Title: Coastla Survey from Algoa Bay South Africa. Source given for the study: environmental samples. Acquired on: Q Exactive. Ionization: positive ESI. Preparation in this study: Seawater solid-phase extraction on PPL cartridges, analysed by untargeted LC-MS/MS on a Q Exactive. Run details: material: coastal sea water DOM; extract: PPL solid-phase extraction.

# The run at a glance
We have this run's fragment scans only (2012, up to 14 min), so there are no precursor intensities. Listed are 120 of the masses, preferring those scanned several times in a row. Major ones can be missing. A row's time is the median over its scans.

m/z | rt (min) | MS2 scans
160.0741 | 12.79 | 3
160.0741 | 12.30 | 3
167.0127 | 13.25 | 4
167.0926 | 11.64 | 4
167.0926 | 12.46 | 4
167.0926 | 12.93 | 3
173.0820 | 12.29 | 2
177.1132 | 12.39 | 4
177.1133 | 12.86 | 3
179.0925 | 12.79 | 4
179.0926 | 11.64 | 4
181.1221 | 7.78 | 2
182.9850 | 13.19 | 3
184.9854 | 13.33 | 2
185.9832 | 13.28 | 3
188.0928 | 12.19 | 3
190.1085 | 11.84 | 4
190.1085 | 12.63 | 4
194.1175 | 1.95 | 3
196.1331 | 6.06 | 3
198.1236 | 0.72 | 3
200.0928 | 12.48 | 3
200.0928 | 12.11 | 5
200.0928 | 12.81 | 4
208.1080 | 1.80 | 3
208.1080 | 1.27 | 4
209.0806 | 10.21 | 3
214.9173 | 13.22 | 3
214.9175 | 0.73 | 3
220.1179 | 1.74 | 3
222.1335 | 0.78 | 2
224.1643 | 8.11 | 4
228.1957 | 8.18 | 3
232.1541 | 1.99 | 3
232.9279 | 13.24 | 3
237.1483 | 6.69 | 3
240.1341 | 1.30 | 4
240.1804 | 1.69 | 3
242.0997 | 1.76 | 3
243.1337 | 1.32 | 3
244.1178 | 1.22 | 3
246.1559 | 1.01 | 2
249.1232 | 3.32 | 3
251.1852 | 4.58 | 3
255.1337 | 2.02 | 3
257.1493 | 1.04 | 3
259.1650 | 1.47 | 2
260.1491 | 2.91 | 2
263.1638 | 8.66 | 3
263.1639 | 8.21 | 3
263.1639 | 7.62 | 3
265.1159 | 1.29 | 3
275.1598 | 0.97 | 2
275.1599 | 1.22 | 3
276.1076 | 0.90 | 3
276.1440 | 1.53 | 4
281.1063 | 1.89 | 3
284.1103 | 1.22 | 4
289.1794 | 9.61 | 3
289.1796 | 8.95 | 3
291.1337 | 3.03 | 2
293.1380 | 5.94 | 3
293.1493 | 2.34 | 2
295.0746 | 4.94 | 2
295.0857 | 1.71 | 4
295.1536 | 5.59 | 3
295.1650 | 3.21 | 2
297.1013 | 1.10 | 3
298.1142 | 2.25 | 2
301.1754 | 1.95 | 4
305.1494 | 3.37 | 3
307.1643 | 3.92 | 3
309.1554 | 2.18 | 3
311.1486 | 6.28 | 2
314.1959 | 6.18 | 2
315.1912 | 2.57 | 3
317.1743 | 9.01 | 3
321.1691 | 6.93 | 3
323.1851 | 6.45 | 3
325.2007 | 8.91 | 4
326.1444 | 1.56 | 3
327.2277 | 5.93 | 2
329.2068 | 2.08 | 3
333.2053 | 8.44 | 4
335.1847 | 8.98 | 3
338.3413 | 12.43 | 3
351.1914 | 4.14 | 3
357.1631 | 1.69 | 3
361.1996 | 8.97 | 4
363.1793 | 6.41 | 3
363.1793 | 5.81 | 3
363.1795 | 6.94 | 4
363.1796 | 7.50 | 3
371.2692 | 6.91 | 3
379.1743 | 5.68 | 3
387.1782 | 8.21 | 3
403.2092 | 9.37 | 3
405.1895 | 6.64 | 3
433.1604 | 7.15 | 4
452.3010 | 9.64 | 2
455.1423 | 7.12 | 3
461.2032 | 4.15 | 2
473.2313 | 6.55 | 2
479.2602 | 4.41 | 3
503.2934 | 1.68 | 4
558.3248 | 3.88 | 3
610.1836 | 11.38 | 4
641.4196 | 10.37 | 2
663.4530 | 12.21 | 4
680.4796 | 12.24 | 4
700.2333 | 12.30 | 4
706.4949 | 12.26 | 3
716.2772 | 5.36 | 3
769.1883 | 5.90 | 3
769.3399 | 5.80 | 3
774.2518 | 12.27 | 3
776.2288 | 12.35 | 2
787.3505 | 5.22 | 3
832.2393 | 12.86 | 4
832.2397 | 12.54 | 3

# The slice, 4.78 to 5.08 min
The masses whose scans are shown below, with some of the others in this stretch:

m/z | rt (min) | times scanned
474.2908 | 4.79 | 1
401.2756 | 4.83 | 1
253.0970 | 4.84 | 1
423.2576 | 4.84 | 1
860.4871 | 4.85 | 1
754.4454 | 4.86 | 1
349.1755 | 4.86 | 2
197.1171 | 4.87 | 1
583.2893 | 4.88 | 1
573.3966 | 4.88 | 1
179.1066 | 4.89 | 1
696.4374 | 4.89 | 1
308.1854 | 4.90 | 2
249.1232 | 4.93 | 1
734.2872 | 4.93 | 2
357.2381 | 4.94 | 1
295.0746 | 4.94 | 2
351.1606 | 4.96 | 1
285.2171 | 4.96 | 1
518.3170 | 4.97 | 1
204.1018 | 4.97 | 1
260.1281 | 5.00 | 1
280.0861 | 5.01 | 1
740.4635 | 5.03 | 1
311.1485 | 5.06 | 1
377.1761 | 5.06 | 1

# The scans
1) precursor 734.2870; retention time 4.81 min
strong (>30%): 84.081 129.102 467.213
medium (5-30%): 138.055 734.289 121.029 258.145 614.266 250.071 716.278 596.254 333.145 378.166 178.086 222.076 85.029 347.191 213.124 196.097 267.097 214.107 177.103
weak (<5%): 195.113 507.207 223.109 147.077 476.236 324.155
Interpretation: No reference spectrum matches. No formula scored well. Precursor loses H2O to 716.278. Small ions: 138.055 C7H8NO2+, 129.102 C6H13N2O+, 85.029 C4H5O2+, 84.081 C5H10N+. Often a marker: 84.081 (lysine or pipecolate immonium); isomers are possible.

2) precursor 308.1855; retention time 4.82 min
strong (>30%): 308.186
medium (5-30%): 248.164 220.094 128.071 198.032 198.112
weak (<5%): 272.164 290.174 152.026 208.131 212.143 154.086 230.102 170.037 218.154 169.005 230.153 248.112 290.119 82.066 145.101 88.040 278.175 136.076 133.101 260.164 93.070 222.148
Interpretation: C17H26NO4+; most likely C17H25NO4 as [M+H]+. No structure assigned. (p = 0.74).
Peak formulas, by exact mass:
82.066: C5H8N+
128.071: C6H10NO2+
154.086: C8H12NO2+
198.112: C10H16NO3+
212.143: C15H18N+
218.154: C14H20NO+ (C3H6O3 lost)
248.164: C15H22NO2+ (C2H4O2 lost)
272.164: C17H22NO2+ (2 H2O lost)
308.186: C17H26NO4+ (precursor)

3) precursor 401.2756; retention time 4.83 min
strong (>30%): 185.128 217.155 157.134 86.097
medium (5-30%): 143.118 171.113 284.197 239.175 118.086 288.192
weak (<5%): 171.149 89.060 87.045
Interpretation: C19H37N4O5+; most likely C19H36N4O5 as [M+H]+. No structure assigned. (p = 0.99).
Peak formulas, by exact mass:
86.097: C5H12N+
118.086: C5H12NO2+
143.118: C7H15N2O+
157.134: C8H17N2O+
171.113: C8H15N2O2+
185.128: C9H17N2O2+
217.155: C10H21N2O3+
239.175: C13H23N2O2+
284.197: C14H26N3O3+
288.192: C13H26N3O4+
Structure candidates for C19H36N4O5 [M+H]+, most likely first:
CC(C)CC(N)C(=O)NC(C)C(=O)NC(C(=O)NC(C(=O)O)C(C)C)C(C)C (in silico), p=0.14
CCC(C)C(N)C(=O)NC(C)C(=O)NC(C(=O)NC(C(=O)O)C(C)C)C(C)C (in silico), p=0.07
CCC(C)C(NC(=O)C(C)N)C(=O)NC(C(=O)NC(C(=O)O)C(C)C)C(C)C, p=0.07
other, p=0.72

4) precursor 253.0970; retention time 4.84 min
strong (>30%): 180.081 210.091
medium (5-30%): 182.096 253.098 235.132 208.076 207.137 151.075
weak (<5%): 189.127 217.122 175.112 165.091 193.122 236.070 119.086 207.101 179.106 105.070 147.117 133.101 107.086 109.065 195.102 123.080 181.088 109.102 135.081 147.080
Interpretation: C15H13N2O2+; most likely C15H12N2O2 as [M+H]+. No structure assigned. (p = 0.95).
Peak formulas, by exact mass:
180.081: C13H10N+ (C2H3NO2 lost)
182.096: C13H12N+ (C2HNO2 lost)
208.076: C14H10NO+ (CH3NO lost)
210.091: C14H12NO+ (HNCO lost)
253.098: C15H13N2O2+ (precursor)
Structure candidates for C15H12N2O2 [M+H]+, most likely first:
Oxcarbazepine, NC(=O)N1c2ccccc2CC(=O)c2ccccc21, p=0.21
Carbamazepine-10,11-epoxide, NC(=O)N1c2ccccc2C2OC2c2ccccc21, p=0.07
NC(=O)N1C2=CC3OC3C=C2C=Cc2ccccc21, p=0.05
other, p=0.67

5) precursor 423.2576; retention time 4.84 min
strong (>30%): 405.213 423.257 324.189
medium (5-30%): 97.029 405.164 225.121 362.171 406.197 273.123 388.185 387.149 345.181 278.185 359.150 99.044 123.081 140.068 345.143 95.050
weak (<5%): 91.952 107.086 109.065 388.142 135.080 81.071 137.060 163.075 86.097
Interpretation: Elutes with scan 3, and the two masses fit one molecule, C19H36N4O5, as [M+H]+ there and [M+Na]+ here. The ion is then C19H36N4NaO5+.

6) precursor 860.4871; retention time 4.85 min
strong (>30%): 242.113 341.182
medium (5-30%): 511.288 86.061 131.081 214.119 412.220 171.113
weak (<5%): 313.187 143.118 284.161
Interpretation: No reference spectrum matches. No formula scored well. Small ions: 131.081 C5H11N2O2+, 86.061 C4H8NO+.

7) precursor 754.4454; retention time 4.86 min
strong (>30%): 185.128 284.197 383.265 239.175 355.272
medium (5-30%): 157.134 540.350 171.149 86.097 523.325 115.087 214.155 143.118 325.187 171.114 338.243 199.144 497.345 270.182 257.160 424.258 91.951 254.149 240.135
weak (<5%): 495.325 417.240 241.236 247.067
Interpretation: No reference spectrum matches. No formula scored well. Small ions: 171.149 C9H19N2O+, 171.114 C8H15N2O2+, 157.134 C8H17N2O+, 143.118 C7H15N2O+, 115.087 C5H11N2O+, 86.097 C5H12N+. Often a marker: 86.097 (leucine or isoleucine immonium); isomers are possible.

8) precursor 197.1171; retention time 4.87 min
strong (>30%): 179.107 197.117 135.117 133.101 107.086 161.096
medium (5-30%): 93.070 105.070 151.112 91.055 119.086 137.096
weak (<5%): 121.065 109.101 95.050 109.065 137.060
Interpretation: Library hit: Loliolide; C11H16O3; [M+H]+; CC1(C)CC(O)CC2(C)OC(=O)C=C12.
Peak formulas, by exact mass:
91.055: C7H7+
93.070: C7H9+
95.050: C6H7O+
105.070: C8H9+ (C3H8O3 lost)
107.086: C8H11+ (C3H6O3 lost)
109.065: C7H9O+ (C4H8O2 lost)
109.101: C8H13+ (C3H4O3 lost)
119.086: C9H11+ (C2H6O3 lost)
121.065: C8H9O+ (C3H8O2 lost)
133.101: C10H13+ (CH2O2 + H2O lost)
135.117: C10H15+ (CH2O3 lost)
137.060: C8H9O2+ (C3H8O lost)
137.096: C9H13O+ (C2H4O2 lost)
151.112: C10H15O+ (CH2O2 lost)
161.096: C11H13O+ (2 H2O lost)
179.107: C11H15O2+ (H2O lost)
197.117: C11H17O3+ (precursor)

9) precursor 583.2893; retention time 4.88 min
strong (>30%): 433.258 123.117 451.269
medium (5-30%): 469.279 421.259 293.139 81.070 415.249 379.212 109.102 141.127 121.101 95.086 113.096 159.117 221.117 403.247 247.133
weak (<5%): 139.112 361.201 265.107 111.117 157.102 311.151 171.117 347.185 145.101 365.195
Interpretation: Ion formula probably C33H43O9+. (p = 0.84).
Peak formulas, by exact mass:
81.070: C6H9+
95.086: C7H11+
109.102: C8H13+
111.117: C8H15+
113.096: C7H13O+
121.101: C9H13+
123.117: C9H15+
139.112: C9H15O+
141.127: C9H17O+
157.102: C12H13+
159.117: C12H15+
221.117: C13H17O3+
247.133: C15H19O3+
265.107: C14H17O5+
293.139: C16H21O5+
311.151: C16H23O6+
361.201: C21H29O5+
379.212: C21H31O6+
403.247: C24H35O5+
415.249: C25H35O5+
421.259: C24H37O6+
433.258: C25H37O6+
451.269: C25H39O7+

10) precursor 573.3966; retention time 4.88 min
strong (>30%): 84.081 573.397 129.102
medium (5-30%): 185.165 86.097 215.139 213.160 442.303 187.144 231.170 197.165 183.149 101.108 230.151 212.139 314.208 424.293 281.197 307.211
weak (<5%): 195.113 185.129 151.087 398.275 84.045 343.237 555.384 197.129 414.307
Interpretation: C27H53N6O7+; most likely C27H52N6O7 as [M+H]+. No structure assigned. (p = 0.99).
Peak formulas, by exact mass:
84.081: C5H10N+
86.097: C5H12N+
101.108: C5H13N2+
129.102: C6H13N2O+
151.087: C8H11N2O+
183.149: C10H19N2O+
185.129: C9H17N2O2+
185.165: C10H21N2O+
187.144: C9H19N2O2+
195.113: C10H15N2O2+
197.165: C11H21N2O+
212.139: C10H18N3O2+
213.160: C11H21N2O2+
215.139: C10H19N2O3+
230.151: C10H20N3O3+
231.170: C11H23N2O3+
307.211: C15H31O6+
314.208: C15H28N3O4+
424.293: C21H38N5O4+
442.303: C21H40N5O5+
573.397: C27H53N6O7+ (precursor)

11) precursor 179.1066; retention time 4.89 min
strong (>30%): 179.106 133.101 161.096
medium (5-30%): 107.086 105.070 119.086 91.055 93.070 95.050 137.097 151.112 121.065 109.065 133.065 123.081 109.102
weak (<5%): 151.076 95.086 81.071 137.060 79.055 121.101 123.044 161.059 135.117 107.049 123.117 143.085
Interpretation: Comes out with scan 8, and together they fit one molecule, C11H16O3, as [M+H]+ there and [M+H-H2O]+ here. The ion is then C11H15O2+.
Peak formulas, by exact mass:
79.055: C6H7+
81.071: C6H9+ (C5H6O2 lost)
91.055: C7H7+ (C4H8O2 lost)
93.070: C7H9+ (C4H6O2 lost)
95.050: C6H7O+ (C5H8O lost)
95.086: C7H11+ (C4H4O2 lost)
105.070: C8H9+ (C3H6O2 lost)
107.049: C7H7O+ (C4H8O lost)
107.086: C8H11+ (C3H4O2 lost)
109.065: C7H9O+ (C4H6O lost)
109.102: C8H13+ (C3H2O2 lost)
119.086: C9H11+ (C2H4O2 lost)
121.065: C8H9O+ (C3H6O lost)
121.101: C9H13+ (C2H2O2 lost)
123.044: C7H7O2+ (C4H8 lost)
123.081: C8H11O+ (C3H4O lost)
123.117: C9H15+ (C2O2 lost)
133.065: C9H9O+ (C2H6O lost)
133.101: C10H13+ (CH2O2 lost)
135.117: C10H15+ (CO2 lost)
137.060: C8H9O2+ (C3H6 lost)
137.097: C9H13O+ (C2H2O lost)
143.085: C11H11+ (2 H2O lost)
151.076: C9H11O2+ (C2H4 lost)
151.112: C10H15O+ (CO lost)
161.096: C11H13O+ (H2O lost)
179.106: C11H15O2+ (precursor)

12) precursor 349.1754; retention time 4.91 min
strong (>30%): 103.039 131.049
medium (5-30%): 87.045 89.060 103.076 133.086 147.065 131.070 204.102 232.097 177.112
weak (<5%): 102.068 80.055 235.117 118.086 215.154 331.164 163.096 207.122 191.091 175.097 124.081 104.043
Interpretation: Ion formula probably C18H25N2O5+. (p = 0.87).
Peak formulas, by exact mass:
87.045: C4H7O2+
103.039: C4H7O3+
103.076: C5H11O2+
131.049: C9H7O+
131.070: C6H11O3+
147.065: C6H11O4+
204.102: C12H14NO2+
232.097: C13H14NO3+

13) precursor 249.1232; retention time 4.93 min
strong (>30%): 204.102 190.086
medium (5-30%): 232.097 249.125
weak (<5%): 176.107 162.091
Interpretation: C13H17N2O3+; most likely C13H16N2O3 as [M+H]+. No structure assigned. (p = 0.93).
Peak formulas, by exact mass:
190.086: C11H12NO2+ (C2H5NO lost)
204.102: C12H14NO2+ (CH3NO lost)
232.097: C13H14NO3+ (NH3 lost)
249.125: C13H17N2O3+ (precursor)
Structure candidates for C13H16N2O3 [M+H]+, most likely first:
2-(5-methoxy-1,3-dimethyl-2-oxoindol-3-yl)acetamide, COc1ccc2c(c1)C(C)(CC(N)=O)C(=O)N2C, p=0.30
other, p=0.70

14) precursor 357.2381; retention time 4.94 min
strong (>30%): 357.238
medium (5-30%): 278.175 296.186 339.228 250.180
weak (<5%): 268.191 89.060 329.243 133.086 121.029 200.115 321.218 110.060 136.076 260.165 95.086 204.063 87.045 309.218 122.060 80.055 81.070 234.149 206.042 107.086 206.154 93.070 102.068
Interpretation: The ion is C18H33N2O5+. (p = 1.00).
Peak formulas, by exact mass:
87.045: C4H7O2+
95.086: C7H11+
110.060: C6H8NO+
121.029: C7H5O2+
136.076: C8H10NO+
250.180: C15H24NO2+
260.165: C16H22NO2+
268.191: C15H26NO3+ (C3H7NO2 lost)
278.175: C16H24NO3+
296.186: C16H26NO4+ (C2H7NO lost)
321.218: C18H29N2O3+ (2 H2O lost)
329.243: C17H33N2O4+ (CO lost)
339.228: C18H31N2O4+ (H2O lost)
357.238: C18H33N2O5+ (precursor)

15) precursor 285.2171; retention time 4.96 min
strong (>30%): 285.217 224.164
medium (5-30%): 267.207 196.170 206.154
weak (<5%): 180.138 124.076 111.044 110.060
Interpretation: The ion is C15H29N2O3+. (p = 0.93).
Peak formulas, by exact mass:
180.138: C11H18NO+
196.170: C12H22NO+ (C3H7NO2 lost)
206.154: C13H20NO+
224.164: C13H22NO2+ (C2H7NO lost)
267.207: C15H27N2O2+ (H2O lost)
285.217: C15H29N2O3+ (precursor)

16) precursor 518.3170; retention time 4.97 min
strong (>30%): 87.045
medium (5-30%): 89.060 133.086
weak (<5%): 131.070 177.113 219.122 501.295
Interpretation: C22H48NO12+; most likely C22H44O12 as [M+NH4]+. No structure assigned. (p = 1.00).
Peak formulas, by exact mass:
87.045: C4H7O2+
89.060: C4H9O2+
131.070: C6H11O3+
133.086: C6H13O3+
Structure candidates for C22H44O12 [M+NH4]+, most likely first:
CC(=O)OCCOCCOCCOCCOCCOCCOCCOCCOCCOCCO (in silico), p=0.21
COC(=O)CCOCCOCCOCCOCCOCCOCCOCCOCCOCCO, p=0.03
other, p=0.76

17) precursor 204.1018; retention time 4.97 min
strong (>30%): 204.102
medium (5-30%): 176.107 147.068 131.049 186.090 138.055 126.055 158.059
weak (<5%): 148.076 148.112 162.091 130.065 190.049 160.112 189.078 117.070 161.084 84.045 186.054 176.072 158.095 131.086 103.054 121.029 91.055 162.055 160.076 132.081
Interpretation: The ion is C12H14NO2+. (p = 1.00).
Peak formulas, by exact mass:
84.045: C4H6NO+
91.055: C7H7+
103.054: C8H7+
117.070: C9H9+ (C3H5NO2 lost)
121.029: C7H5O2+ (C5H9N lost)
126.055: C6H8NO2+ (C6H6 lost)
130.065: C9H8N+ (C3H6O2 lost)
131.049: C9H7O+ (C3H7NO lost)
131.086: C10H11+ (C2H3NO2 lost)
132.081: C9H10N+ (C3H4O2 lost)
138.055: C7H8NO2+ (C5H6 lost)
147.068: C9H9NO+•
148.076: C9H10NO+ (C3H4O lost)
148.112: C10H14N+ (C2O2 lost)
158.059: C10H8NO+ (C2H6O lost)
160.076: C10H10NO+ (C2H4O lost)
160.112: C11H14N+ (CO2 lost)
161.084: C10H11NO+•
162.055: C9H8NO2+ (C3H6 lost)
162.091: C10H12NO+ (C2H2O lost)
176.072: C10H10NO2+ (C2H4 lost)
176.107: C11H14NO+ (CO lost)
189.078: C11H11NO2+•
204.102: C12H14NO2+ (precursor)

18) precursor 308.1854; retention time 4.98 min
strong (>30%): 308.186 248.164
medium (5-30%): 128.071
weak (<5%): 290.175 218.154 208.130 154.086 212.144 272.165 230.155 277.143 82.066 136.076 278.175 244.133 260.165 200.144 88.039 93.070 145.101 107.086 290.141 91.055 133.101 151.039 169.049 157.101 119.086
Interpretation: C17H26NO4+; most likely C17H25NO4 as [M+H]+. No structure assigned. (p = 0.75).
Peak formulas, by exact mass:
82.066: C5H8N+
128.071: C6H10NO2+
154.086: C8H12NO2+
212.144: C15H18N+
218.154: C14H20NO+ (C3H6O3 lost)
230.155: C15H20NO+ (C2H6O3 lost)
248.164: C15H22NO2+ (C2H4O2 lost)
272.165: C17H22NO2+ (2 H2O lost)
277.143: C16H21O4+ (CH5N lost)
290.175: C17H24NO3+ (H2O lost)
308.186: C17H26NO4+ (precursor)

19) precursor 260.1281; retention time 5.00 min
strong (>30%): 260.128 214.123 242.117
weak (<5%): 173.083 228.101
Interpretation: C15H18NO3+; most likely C15H17NO3 as [M+H]+. No structure assigned. (p = 0.77).
Peak formulas, by exact mass:
214.123: C14H16NO+ (CH2O2 lost)
242.117: C15H16NO2+ (H2O lost)
260.128: C15H18NO3+ (precursor)

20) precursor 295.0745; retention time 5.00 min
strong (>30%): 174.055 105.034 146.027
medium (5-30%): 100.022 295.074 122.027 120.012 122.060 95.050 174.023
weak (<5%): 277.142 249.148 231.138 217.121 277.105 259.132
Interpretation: The ion is C13H15N2O4S+. (p = 0.93).
Peak formulas, by exact mass:
95.050: C6H7O+
100.022: C4H6NS+
105.034: C7H5O+
120.012: C3H6NO2S+
122.027: C3H8NO2S+
122.060: C7H8NO+
146.027: C5H8NO2S+
174.055: C10H8NO2+
295.074: C13H15N2O4S+ (precursor)

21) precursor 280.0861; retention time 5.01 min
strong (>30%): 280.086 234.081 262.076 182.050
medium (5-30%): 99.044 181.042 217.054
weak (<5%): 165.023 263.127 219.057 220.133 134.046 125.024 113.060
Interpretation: C11H14N5O2S+; most likely C11H13N5O2S as [M+H]+. No structure assigned. (p = 0.98).
Peak formulas, by exact mass:
99.044: C5H7O2+
165.023: C6H5N4S+
182.050: C6H8N5S+ (C5H6O2 lost)
217.054: C10H9N4S+ (CH5NO2 lost)
234.081: C10H12N5S+ (CH2O2 lost)
262.076: C11H12N5OS+ (H2O lost)
280.086: C11H14N5O2S+ (precursor)
Structure candidates for C11H13N5O2S [M+H]+, most likely first:
CSc1nc(NCC=C(C)C(=O)O)c2[nH]cnc2n1 (in silico), p=0.22
other, p=0.78

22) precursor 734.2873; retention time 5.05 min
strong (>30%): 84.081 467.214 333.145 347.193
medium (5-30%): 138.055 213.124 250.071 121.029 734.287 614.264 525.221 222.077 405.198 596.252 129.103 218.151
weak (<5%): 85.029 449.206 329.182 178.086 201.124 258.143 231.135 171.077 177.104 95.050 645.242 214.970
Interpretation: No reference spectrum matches. No formula scored well. Small ions: 138.055 C7H8NO2+, 129.103 C6H13N2O+, 84.081 C5H10N+. Often a marker: 84.081 (lysine or pipecolate immonium); isomers are possible.

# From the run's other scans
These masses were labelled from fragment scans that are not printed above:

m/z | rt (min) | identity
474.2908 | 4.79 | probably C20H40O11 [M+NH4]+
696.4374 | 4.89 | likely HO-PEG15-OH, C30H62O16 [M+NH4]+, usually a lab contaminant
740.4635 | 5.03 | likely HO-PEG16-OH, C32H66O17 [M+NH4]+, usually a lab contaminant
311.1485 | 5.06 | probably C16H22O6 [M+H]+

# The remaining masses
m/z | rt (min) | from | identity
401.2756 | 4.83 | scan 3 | probably C19H36N4O5 [M+H]+
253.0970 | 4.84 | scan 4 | probably C15H12N2O2 [M+H]+
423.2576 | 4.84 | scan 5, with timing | probably [M+Na]+ of the molecule that gives 401.2756 (C19H36N4O5)
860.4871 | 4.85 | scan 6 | unassigned
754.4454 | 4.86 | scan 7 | unassigned
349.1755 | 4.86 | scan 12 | tentatively C18H25N2O5+
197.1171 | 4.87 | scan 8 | putatively Loliolide, C11H16O3 [M+H]+
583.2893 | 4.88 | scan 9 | tentatively C33H43O9+
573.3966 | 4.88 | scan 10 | probably C27H52N6O7 [M+H]+
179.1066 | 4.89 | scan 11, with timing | probably [M+H-H2O]+ of the molecule that gives 197.1171 (putatively Loliolide)
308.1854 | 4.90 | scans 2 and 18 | probably C17H25NO4 [M+H]+
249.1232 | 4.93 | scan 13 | probably C13H16N2O3 [M+H]+
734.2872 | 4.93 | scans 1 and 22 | unassigned
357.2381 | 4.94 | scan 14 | C18H33N2O5+
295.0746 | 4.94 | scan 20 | C13H15N2O4S+
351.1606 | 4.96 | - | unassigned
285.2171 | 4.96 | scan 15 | C15H29N2O3+
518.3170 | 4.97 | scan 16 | probably C22H44O12 [M+NH4]+
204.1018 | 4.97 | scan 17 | C12H14NO2+
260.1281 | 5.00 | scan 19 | probably C15H17NO3 [M+H]+
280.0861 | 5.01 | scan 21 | probably C11H13N5O2S [M+H]+
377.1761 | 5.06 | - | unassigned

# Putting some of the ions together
- At 4.83 min, 2 masses probably come from one molecule, C19H36N4O5: 401.2756 [M+H]+ and 423.2576 [M+Na]+.
- At 4.87 min, 2 masses probably come from one molecule, putatively Loliolide (C11H16O3): 197.1171 [M+H]+ and 179.1066 [M+H-H2O]+.